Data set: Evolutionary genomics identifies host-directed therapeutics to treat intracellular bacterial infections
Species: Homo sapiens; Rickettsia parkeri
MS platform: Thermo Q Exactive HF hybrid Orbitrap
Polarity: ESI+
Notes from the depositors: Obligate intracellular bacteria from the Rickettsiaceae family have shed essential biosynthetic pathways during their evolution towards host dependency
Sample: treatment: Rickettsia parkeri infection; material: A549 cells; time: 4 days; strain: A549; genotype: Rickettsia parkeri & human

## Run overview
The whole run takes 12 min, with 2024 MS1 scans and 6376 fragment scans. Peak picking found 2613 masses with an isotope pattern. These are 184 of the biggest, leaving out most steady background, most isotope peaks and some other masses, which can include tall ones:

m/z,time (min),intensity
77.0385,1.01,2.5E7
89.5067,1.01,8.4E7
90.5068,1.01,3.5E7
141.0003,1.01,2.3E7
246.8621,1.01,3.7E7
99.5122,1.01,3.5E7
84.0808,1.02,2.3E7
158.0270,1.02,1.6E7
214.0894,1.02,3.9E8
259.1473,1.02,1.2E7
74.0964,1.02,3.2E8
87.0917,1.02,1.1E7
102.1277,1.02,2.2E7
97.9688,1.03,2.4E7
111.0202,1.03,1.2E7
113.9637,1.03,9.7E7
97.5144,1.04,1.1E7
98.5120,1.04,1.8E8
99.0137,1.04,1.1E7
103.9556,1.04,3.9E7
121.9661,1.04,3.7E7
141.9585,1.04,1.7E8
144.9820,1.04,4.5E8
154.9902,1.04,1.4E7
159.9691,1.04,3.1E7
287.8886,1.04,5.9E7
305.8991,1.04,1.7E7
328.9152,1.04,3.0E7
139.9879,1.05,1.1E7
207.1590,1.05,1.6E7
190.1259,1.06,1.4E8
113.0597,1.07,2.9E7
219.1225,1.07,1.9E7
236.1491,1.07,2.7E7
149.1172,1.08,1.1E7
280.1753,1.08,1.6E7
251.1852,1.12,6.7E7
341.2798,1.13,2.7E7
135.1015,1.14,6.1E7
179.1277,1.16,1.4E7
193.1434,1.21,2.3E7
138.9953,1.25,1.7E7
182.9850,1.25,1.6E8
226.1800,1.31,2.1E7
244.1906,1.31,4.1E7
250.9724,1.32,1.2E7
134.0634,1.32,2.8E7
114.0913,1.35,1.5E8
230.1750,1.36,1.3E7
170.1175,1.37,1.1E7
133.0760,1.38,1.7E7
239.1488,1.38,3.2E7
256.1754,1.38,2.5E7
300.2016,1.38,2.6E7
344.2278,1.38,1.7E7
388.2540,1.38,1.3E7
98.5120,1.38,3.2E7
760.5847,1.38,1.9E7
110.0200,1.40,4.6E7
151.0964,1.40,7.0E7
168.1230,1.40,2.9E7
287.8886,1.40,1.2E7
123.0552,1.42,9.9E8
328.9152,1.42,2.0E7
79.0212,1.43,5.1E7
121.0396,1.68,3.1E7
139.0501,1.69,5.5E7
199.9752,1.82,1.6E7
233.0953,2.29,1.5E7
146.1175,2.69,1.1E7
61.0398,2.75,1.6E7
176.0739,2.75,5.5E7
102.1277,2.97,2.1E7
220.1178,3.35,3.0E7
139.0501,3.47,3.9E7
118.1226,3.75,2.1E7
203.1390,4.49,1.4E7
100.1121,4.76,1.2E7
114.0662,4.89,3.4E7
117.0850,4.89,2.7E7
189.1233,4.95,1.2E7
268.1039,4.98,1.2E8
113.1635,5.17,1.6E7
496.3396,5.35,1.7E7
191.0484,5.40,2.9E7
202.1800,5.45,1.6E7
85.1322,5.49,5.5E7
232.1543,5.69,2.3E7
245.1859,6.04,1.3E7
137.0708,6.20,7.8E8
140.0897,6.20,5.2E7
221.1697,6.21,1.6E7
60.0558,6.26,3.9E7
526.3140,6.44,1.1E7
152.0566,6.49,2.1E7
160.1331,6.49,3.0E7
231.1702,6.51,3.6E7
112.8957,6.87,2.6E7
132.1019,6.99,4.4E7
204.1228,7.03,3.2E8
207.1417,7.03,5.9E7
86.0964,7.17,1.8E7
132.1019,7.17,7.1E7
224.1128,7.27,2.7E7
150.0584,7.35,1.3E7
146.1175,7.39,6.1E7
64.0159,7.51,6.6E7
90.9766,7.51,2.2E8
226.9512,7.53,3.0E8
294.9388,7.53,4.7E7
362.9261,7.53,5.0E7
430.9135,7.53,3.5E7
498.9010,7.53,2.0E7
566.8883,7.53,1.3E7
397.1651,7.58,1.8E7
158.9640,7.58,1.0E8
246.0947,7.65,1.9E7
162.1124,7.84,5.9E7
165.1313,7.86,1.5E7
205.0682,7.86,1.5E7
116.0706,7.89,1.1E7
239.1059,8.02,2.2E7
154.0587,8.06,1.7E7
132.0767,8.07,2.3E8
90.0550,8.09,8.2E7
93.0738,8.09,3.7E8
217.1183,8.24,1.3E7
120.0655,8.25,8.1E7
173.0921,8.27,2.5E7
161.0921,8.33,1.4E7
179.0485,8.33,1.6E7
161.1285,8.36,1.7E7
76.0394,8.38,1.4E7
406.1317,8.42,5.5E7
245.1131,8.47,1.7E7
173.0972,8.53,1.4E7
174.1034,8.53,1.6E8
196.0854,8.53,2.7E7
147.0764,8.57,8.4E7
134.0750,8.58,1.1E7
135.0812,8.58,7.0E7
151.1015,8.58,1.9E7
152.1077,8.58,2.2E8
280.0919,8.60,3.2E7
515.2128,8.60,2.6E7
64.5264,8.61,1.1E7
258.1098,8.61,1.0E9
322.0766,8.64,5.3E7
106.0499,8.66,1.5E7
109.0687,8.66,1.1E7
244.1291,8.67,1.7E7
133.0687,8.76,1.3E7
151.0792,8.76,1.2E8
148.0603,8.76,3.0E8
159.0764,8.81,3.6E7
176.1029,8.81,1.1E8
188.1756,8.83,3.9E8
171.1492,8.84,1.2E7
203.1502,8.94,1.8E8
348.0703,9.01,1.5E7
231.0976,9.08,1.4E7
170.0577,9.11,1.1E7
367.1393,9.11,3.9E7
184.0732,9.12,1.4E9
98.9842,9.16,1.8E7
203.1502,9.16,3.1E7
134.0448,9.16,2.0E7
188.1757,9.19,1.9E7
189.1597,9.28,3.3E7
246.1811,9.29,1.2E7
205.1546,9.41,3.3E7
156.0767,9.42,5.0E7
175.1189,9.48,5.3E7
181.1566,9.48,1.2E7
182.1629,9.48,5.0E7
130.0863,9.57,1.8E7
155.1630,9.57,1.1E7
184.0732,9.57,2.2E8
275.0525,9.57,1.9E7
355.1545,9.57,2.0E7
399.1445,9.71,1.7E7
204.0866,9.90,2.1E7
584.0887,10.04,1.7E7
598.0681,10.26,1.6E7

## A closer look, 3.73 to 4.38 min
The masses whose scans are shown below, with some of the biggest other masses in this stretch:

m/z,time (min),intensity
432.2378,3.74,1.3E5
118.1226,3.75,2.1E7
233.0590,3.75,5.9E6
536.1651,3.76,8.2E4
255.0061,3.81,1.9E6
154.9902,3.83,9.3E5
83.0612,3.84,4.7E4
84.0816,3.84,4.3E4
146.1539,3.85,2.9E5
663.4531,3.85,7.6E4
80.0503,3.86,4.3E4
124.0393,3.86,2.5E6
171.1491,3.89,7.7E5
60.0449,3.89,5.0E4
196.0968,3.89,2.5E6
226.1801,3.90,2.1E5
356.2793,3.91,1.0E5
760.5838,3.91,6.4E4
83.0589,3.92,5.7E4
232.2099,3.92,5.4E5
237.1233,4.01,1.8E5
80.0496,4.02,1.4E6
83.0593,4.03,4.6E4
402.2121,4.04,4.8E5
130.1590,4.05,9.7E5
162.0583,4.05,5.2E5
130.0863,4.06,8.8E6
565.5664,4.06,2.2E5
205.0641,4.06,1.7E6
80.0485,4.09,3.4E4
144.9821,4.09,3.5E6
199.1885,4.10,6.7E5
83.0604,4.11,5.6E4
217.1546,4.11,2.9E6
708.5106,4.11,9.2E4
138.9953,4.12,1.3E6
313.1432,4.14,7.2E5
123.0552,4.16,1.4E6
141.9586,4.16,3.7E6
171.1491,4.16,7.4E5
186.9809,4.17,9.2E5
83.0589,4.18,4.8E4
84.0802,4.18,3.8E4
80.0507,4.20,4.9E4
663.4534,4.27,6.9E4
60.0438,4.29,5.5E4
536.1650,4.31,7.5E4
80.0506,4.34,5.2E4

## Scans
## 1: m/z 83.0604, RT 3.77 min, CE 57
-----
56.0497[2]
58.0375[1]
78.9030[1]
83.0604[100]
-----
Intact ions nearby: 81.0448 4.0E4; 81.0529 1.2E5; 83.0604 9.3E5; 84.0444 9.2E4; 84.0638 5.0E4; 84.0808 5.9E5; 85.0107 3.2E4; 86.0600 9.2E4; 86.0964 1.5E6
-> Likely formula C4H6N2 ([M+H]+, ion C4H7N2+).

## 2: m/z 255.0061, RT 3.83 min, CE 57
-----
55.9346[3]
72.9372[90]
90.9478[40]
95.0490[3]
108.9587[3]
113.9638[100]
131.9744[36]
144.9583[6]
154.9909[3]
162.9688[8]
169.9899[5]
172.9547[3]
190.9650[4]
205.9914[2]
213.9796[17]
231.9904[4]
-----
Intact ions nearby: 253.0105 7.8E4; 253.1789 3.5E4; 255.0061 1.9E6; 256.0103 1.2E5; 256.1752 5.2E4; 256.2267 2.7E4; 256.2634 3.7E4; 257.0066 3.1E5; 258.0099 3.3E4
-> Likely inorganic or metal-containing ion.

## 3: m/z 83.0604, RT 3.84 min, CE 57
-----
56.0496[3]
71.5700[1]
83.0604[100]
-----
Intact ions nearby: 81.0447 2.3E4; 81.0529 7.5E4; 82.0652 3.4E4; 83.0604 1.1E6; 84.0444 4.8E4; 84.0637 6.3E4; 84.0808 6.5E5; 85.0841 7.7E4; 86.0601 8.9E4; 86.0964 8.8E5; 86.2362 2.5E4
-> Likely formula C4H6N2 ([M+H]+, ion C4H7N2+). This scan alone may not settle the call.
Candidates for C4H6N2 [M+H]+, with the chance of each:
Fomepizole, Cc1cn[nH]c1, p=31%
4-methylimidazole, Cc1cnc[nH]1, p=5%
N-methylpyrazole, Cn1cccn1, p=3%
5-methyl-1H-pyrazole, Cc1ccn[nH]1, p=3%
1-Methylimidazole, Cn1ccnc1, p=3%
not listed, p=55%
Peaks:
m/z 56.0496 C3H6N+
m/z 83.0604 precursor

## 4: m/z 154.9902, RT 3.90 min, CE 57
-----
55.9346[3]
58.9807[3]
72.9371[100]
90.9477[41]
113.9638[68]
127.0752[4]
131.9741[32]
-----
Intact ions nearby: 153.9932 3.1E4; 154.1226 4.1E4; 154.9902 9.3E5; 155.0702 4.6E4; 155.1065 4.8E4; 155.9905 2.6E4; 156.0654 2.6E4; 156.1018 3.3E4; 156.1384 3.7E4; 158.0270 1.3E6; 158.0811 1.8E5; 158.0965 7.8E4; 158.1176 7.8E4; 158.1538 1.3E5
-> Likely inorganic or metal-containing ion.

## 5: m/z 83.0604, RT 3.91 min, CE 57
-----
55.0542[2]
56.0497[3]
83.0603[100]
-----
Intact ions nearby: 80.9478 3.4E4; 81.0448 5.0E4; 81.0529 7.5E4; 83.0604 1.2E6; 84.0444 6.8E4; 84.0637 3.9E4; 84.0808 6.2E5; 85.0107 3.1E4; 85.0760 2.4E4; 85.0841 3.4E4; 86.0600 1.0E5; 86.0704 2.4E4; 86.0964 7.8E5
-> Likely formula C4H6N2 ([M+H]+, ion C4H7N2+).
Candidates for C4H6N2 [M+H]+, with the chance of each:
Fomepizole, Cc1cn[nH]c1, p=35%
4-methylimidazole, Cc1cnc[nH]1, p=5%
N-methylpyrazole, Cn1cccn1, p=4%
5-methyl-1H-pyrazole, Cc1ccn[nH]1, p=3%
1-Methylimidazole, Cn1ccnc1, p=3%
not listed, p=50%
Peaks:
m/z 56.0497 C3H6N+
m/z 83.0603 precursor

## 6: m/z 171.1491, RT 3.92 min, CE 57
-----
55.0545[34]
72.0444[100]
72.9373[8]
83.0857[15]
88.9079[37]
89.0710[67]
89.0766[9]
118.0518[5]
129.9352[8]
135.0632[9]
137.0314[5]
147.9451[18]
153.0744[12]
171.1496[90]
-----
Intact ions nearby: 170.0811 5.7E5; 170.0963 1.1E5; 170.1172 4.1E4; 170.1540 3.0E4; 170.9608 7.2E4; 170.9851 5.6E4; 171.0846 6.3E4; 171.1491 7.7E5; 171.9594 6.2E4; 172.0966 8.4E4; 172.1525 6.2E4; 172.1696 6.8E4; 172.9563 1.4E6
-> Likely formula C9H18N2O ([M+H]+, ion C9H19N2O+). This scan alone may not settle the call.
Candidates for C9H18N2O [M+H]+, with the chance of each:
3-Cyclohexyl-1,1-dimethylurea, CN(C)C(=O)NC1CCCCC1, p=22%
not listed, p=78%
Peaks:
m/z 55.0545 C4H7+
m/z 72.0444 C3H6NO+
m/z 83.0857 C6H11+
m/z 89.0710 C3H9N2O+
m/z 171.1496 precursor

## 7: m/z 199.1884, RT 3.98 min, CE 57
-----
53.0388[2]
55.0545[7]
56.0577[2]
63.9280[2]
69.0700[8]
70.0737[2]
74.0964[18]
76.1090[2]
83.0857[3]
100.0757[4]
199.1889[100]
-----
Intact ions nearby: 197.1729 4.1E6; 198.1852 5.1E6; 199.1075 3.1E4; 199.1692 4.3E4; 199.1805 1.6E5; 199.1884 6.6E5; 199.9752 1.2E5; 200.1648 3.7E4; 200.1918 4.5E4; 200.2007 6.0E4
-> [M+H]+ of C12H23NO; best candidate, uncertain: Azacyclotridecan-2-one, O=C1CCCCCCCCCCCN1. What was isolated is the M+1 isotope of that ion.

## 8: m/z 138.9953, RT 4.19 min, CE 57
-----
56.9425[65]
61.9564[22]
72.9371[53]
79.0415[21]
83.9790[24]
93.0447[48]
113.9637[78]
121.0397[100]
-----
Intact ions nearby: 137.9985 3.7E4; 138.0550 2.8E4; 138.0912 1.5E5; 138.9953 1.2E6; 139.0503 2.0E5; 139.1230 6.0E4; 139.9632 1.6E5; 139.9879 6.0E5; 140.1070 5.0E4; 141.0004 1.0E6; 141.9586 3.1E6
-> Likely inorganic or metal-containing ion. This scan alone may not settle the call.

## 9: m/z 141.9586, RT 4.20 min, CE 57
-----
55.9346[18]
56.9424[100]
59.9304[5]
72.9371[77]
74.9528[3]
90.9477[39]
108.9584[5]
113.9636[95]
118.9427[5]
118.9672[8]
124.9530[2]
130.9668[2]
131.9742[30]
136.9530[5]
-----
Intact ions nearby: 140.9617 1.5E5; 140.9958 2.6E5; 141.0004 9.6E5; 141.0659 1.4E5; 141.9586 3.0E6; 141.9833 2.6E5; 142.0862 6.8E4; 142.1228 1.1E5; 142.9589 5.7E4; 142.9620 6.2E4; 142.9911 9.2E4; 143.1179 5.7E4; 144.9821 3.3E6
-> Likely inorganic or metal-containing ion.

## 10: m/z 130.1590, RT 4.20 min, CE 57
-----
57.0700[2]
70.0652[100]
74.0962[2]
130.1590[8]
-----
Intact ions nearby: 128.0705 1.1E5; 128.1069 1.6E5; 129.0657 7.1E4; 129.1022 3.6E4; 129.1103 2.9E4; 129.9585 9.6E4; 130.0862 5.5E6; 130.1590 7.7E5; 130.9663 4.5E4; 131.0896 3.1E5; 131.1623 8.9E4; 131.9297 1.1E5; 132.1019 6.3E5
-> The ion is C8H20N+. The spectrum may be mixed.

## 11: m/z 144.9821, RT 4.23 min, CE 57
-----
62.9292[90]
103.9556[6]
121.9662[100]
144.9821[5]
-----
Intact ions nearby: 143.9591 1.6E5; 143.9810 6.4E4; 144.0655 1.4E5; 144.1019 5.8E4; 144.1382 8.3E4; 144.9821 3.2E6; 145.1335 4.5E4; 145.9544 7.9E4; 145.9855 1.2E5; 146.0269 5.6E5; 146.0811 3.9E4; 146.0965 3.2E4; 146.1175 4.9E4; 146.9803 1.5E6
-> Likely inorganic or metal-containing ion.

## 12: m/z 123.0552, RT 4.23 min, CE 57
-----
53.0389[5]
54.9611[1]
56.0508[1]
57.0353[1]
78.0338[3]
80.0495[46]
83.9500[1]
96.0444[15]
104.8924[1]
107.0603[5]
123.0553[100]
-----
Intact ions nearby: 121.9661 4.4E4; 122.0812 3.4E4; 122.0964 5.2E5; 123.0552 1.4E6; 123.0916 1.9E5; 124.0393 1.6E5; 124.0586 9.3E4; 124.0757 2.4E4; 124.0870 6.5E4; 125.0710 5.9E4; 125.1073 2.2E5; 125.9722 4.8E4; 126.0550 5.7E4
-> [M+H]+ of C6H6N2O, probably Nicotinamide, NC(=O)c1cccnc1.
Candidates for C6H6N2O [M+H]+, with the chance of each:
Nicotinamide, NC(=O)c1cccnc1, p=87%
not listed, p=13%
Peaks:
m/z 53.0389 C4H5+
m/z 78.0338 C5H4N+
m/z 80.0495 C5H6N+
m/z 96.0444 C5H6NO+
m/z 123.0553 precursor

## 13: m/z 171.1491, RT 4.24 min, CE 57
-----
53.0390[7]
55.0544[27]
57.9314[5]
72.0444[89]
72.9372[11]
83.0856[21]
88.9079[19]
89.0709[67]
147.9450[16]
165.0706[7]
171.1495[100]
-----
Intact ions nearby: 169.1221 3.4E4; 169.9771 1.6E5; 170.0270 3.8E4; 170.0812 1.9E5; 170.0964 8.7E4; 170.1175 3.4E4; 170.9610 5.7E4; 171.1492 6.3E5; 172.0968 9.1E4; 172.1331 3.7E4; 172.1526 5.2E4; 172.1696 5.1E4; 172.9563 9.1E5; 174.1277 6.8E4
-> [M+H]+ of C9H18N2O, probably 3-Cyclohexyl-1,1-dimethylurea, CN(C)C(=O)NC1CCCCC1.
Candidates for C9H18N2O [M+H]+, with the chance of each:
3-Cyclohexyl-1,1-dimethylurea, CN(C)C(=O)NC1CCCCC1, p=71%
not listed, p=29%
Peaks:
m/z 53.0390 C4H5+
m/z 55.0544 C4H7+
m/z 72.0444 C3H6NO+
m/z 83.0856 C6H11+ (*C1CCCCC1)
m/z 89.0709 C3H9N2O+
m/z 171.1495 precursor

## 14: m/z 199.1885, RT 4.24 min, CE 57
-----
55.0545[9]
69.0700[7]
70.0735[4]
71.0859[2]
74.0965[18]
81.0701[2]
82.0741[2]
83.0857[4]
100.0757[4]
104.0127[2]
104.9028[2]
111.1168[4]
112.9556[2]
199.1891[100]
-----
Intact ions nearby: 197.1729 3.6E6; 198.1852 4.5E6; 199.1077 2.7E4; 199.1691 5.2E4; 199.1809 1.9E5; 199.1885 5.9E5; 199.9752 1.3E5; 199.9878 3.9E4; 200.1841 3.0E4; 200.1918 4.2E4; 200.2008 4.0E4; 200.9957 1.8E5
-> [M+H]+ of C12H23NO; best candidate, uncertain: Azacyclotridecan-2-one, O=C1CCCCCCCCCCCN1. What was isolated is the M+1 isotope of that ion.

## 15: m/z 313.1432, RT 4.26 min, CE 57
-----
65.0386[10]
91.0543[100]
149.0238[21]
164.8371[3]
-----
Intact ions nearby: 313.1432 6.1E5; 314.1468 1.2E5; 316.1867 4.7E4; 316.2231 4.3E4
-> Likely Benzyl butyl phthalate, CCCCOC(=O)c1ccccc1C(=O)OCc1ccccc1 or a close isomer (C19H20O4, [M+H]+).
Peaks:
m/z 65.0386 C5H5+
m/z 91.0543 C7H7+
m/z 149.0238 C8H5O3+

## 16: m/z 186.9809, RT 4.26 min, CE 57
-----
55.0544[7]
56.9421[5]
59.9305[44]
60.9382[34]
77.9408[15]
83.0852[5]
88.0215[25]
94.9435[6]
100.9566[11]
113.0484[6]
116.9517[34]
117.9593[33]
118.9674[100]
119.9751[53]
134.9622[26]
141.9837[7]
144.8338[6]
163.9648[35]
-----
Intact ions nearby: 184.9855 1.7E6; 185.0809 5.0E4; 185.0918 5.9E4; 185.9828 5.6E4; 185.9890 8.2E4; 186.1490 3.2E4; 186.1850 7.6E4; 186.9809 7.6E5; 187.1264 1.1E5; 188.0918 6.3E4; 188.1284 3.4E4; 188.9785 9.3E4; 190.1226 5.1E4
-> Likely inorganic or metal-containing ion.

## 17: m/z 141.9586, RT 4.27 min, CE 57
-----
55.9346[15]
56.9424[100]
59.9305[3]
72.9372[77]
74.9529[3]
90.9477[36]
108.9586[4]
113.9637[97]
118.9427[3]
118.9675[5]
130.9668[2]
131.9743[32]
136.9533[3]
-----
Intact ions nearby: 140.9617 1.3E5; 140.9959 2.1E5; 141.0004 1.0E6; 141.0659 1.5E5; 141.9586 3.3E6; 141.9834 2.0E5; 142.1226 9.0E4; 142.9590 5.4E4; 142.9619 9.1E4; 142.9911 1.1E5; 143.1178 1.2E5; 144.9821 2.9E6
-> Likely inorganic or metal-containing ion.

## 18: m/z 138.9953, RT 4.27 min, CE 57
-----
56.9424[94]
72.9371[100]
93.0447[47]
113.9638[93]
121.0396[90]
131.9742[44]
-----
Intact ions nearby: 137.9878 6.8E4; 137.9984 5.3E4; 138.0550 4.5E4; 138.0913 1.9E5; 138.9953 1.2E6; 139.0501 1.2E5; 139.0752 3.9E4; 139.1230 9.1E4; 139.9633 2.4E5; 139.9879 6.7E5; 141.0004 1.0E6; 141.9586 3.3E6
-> Likely inorganic or metal-containing ion. This scan alone may not settle the call.

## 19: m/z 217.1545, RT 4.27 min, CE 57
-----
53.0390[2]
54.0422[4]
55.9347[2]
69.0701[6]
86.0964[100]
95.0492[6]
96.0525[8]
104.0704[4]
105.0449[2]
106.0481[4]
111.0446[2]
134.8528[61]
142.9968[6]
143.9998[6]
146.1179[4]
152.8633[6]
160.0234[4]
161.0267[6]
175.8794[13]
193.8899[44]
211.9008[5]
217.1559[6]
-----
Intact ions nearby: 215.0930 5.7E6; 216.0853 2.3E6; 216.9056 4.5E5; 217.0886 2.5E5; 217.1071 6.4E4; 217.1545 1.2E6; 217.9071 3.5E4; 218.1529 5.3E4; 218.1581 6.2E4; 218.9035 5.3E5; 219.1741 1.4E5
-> Likely formula C10H20N2O3 ([M+H]+, ion C10H21N2O3+). Much of the strong signal is not assigned to this ion.

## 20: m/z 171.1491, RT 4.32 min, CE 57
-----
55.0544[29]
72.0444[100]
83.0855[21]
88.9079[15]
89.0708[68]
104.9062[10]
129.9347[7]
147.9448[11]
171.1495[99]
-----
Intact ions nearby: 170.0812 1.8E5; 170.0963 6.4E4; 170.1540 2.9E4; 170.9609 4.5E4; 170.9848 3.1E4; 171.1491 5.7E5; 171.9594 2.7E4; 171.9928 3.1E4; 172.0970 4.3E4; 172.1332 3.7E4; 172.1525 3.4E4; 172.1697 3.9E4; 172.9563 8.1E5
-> [M+H]+ of C9H18N2O, probably 3-Cyclohexyl-1,1-dimethylurea, CN(C)C(=O)NC1CCCCC1.
Candidates for C9H18N2O [M+H]+, with the chance of each:
3-Cyclohexyl-1,1-dimethylurea, CN(C)C(=O)NC1CCCCC1, p=71%
not listed, p=29%
Peaks:
m/z 55.0544 C4H7+
m/z 72.0444 C3H6NO+
m/z 83.0855 C6H11+ (*C1CCCCC1)
m/z 89.0708 C3H9N2O+
m/z 171.1495 precursor

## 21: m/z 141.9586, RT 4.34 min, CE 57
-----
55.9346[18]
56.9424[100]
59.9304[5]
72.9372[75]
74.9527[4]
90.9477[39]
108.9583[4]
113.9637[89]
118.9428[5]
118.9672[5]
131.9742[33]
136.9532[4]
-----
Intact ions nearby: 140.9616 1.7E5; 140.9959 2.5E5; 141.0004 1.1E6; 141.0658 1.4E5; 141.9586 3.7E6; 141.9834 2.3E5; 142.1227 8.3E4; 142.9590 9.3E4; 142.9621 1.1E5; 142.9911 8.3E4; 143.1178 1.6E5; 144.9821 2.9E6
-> Likely inorganic or metal-containing ion.

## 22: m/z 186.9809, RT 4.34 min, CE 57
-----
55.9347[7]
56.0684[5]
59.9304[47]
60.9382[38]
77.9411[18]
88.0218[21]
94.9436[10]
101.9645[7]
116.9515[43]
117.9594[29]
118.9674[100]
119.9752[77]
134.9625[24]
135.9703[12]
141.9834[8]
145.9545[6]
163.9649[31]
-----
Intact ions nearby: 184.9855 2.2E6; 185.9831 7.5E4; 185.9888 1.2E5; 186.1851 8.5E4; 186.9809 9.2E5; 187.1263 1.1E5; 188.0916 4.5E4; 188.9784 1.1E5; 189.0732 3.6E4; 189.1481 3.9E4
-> Likely inorganic or metal-containing ion.

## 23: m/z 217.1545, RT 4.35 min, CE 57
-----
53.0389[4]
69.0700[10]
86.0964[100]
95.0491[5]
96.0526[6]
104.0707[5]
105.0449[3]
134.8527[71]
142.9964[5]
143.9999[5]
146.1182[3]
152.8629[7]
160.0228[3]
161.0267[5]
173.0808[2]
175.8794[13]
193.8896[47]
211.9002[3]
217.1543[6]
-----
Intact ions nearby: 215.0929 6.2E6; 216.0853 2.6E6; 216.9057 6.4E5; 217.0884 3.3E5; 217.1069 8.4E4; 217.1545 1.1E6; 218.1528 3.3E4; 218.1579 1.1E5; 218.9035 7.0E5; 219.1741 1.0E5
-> Likely formula C10H20N2O3 ([M+H]+, ion C10H21N2O3+). Much of the strong signal is not assigned to this ion.

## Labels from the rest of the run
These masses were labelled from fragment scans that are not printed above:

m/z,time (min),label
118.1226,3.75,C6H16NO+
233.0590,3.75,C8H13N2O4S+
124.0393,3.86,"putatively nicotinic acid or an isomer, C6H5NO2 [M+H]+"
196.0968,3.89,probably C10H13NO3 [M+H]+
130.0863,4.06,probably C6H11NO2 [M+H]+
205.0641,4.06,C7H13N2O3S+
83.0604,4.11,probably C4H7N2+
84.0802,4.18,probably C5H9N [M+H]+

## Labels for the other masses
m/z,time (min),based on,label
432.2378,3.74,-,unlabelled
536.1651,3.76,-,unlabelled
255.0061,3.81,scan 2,probably an inorganic or metal-containing ion
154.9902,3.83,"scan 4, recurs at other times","probably an inorganic or metal-containing ion (perhaps background, or a peak's tail)"
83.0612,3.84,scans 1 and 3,probably C4H6N2 [M+H]+
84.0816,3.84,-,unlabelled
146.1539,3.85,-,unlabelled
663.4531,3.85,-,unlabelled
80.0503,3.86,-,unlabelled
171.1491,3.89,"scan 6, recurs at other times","probably C9H18N2O [M+H]+ (perhaps background, or a peak's tail)"
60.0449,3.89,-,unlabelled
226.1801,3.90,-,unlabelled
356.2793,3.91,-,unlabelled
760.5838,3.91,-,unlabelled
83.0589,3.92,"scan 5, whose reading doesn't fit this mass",unlabelled
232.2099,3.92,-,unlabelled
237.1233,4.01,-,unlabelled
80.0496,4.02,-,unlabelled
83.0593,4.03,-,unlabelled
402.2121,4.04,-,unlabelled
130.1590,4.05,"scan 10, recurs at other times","probably C8H20N+ (the spectrum may be mixed) (perhaps background, or a peak's tail)"
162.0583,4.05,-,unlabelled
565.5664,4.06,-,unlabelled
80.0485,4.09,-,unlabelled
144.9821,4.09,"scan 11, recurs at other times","probably an inorganic or metal-containing ion (perhaps background, or a peak's tail)"
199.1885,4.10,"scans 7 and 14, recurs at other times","perhaps an isotope peak of C12H24NO+ (perhaps background, or a peak's tail)"
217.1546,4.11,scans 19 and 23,probably C10H20N2O3 [M+H]+ (the spectrum may be mixed)
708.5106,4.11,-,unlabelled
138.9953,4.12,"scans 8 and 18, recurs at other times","probably an inorganic or metal-containing ion (perhaps background, or a peak's tail)"
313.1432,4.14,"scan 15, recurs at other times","likely Benzyl butyl phthalate or an isomer, C19H20O4 [M+H]+, usually a lab contaminant (perhaps background, or a peak's tail)"
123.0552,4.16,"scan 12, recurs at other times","likely Nicotinamide, C6H6N2O [M+H]+ (perhaps background, or a peak's tail)"
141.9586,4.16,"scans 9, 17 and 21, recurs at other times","probably an inorganic or metal-containing ion (perhaps background, or a peak's tail)"
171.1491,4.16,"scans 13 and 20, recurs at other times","likely 3-Cyclohexyl-1,1-dimethylurea, C9H18N2O [M+H]+ (perhaps background, or a peak's tail)"
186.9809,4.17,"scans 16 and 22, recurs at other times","probably an inorganic or metal-containing ion (perhaps background, or a peak's tail)"
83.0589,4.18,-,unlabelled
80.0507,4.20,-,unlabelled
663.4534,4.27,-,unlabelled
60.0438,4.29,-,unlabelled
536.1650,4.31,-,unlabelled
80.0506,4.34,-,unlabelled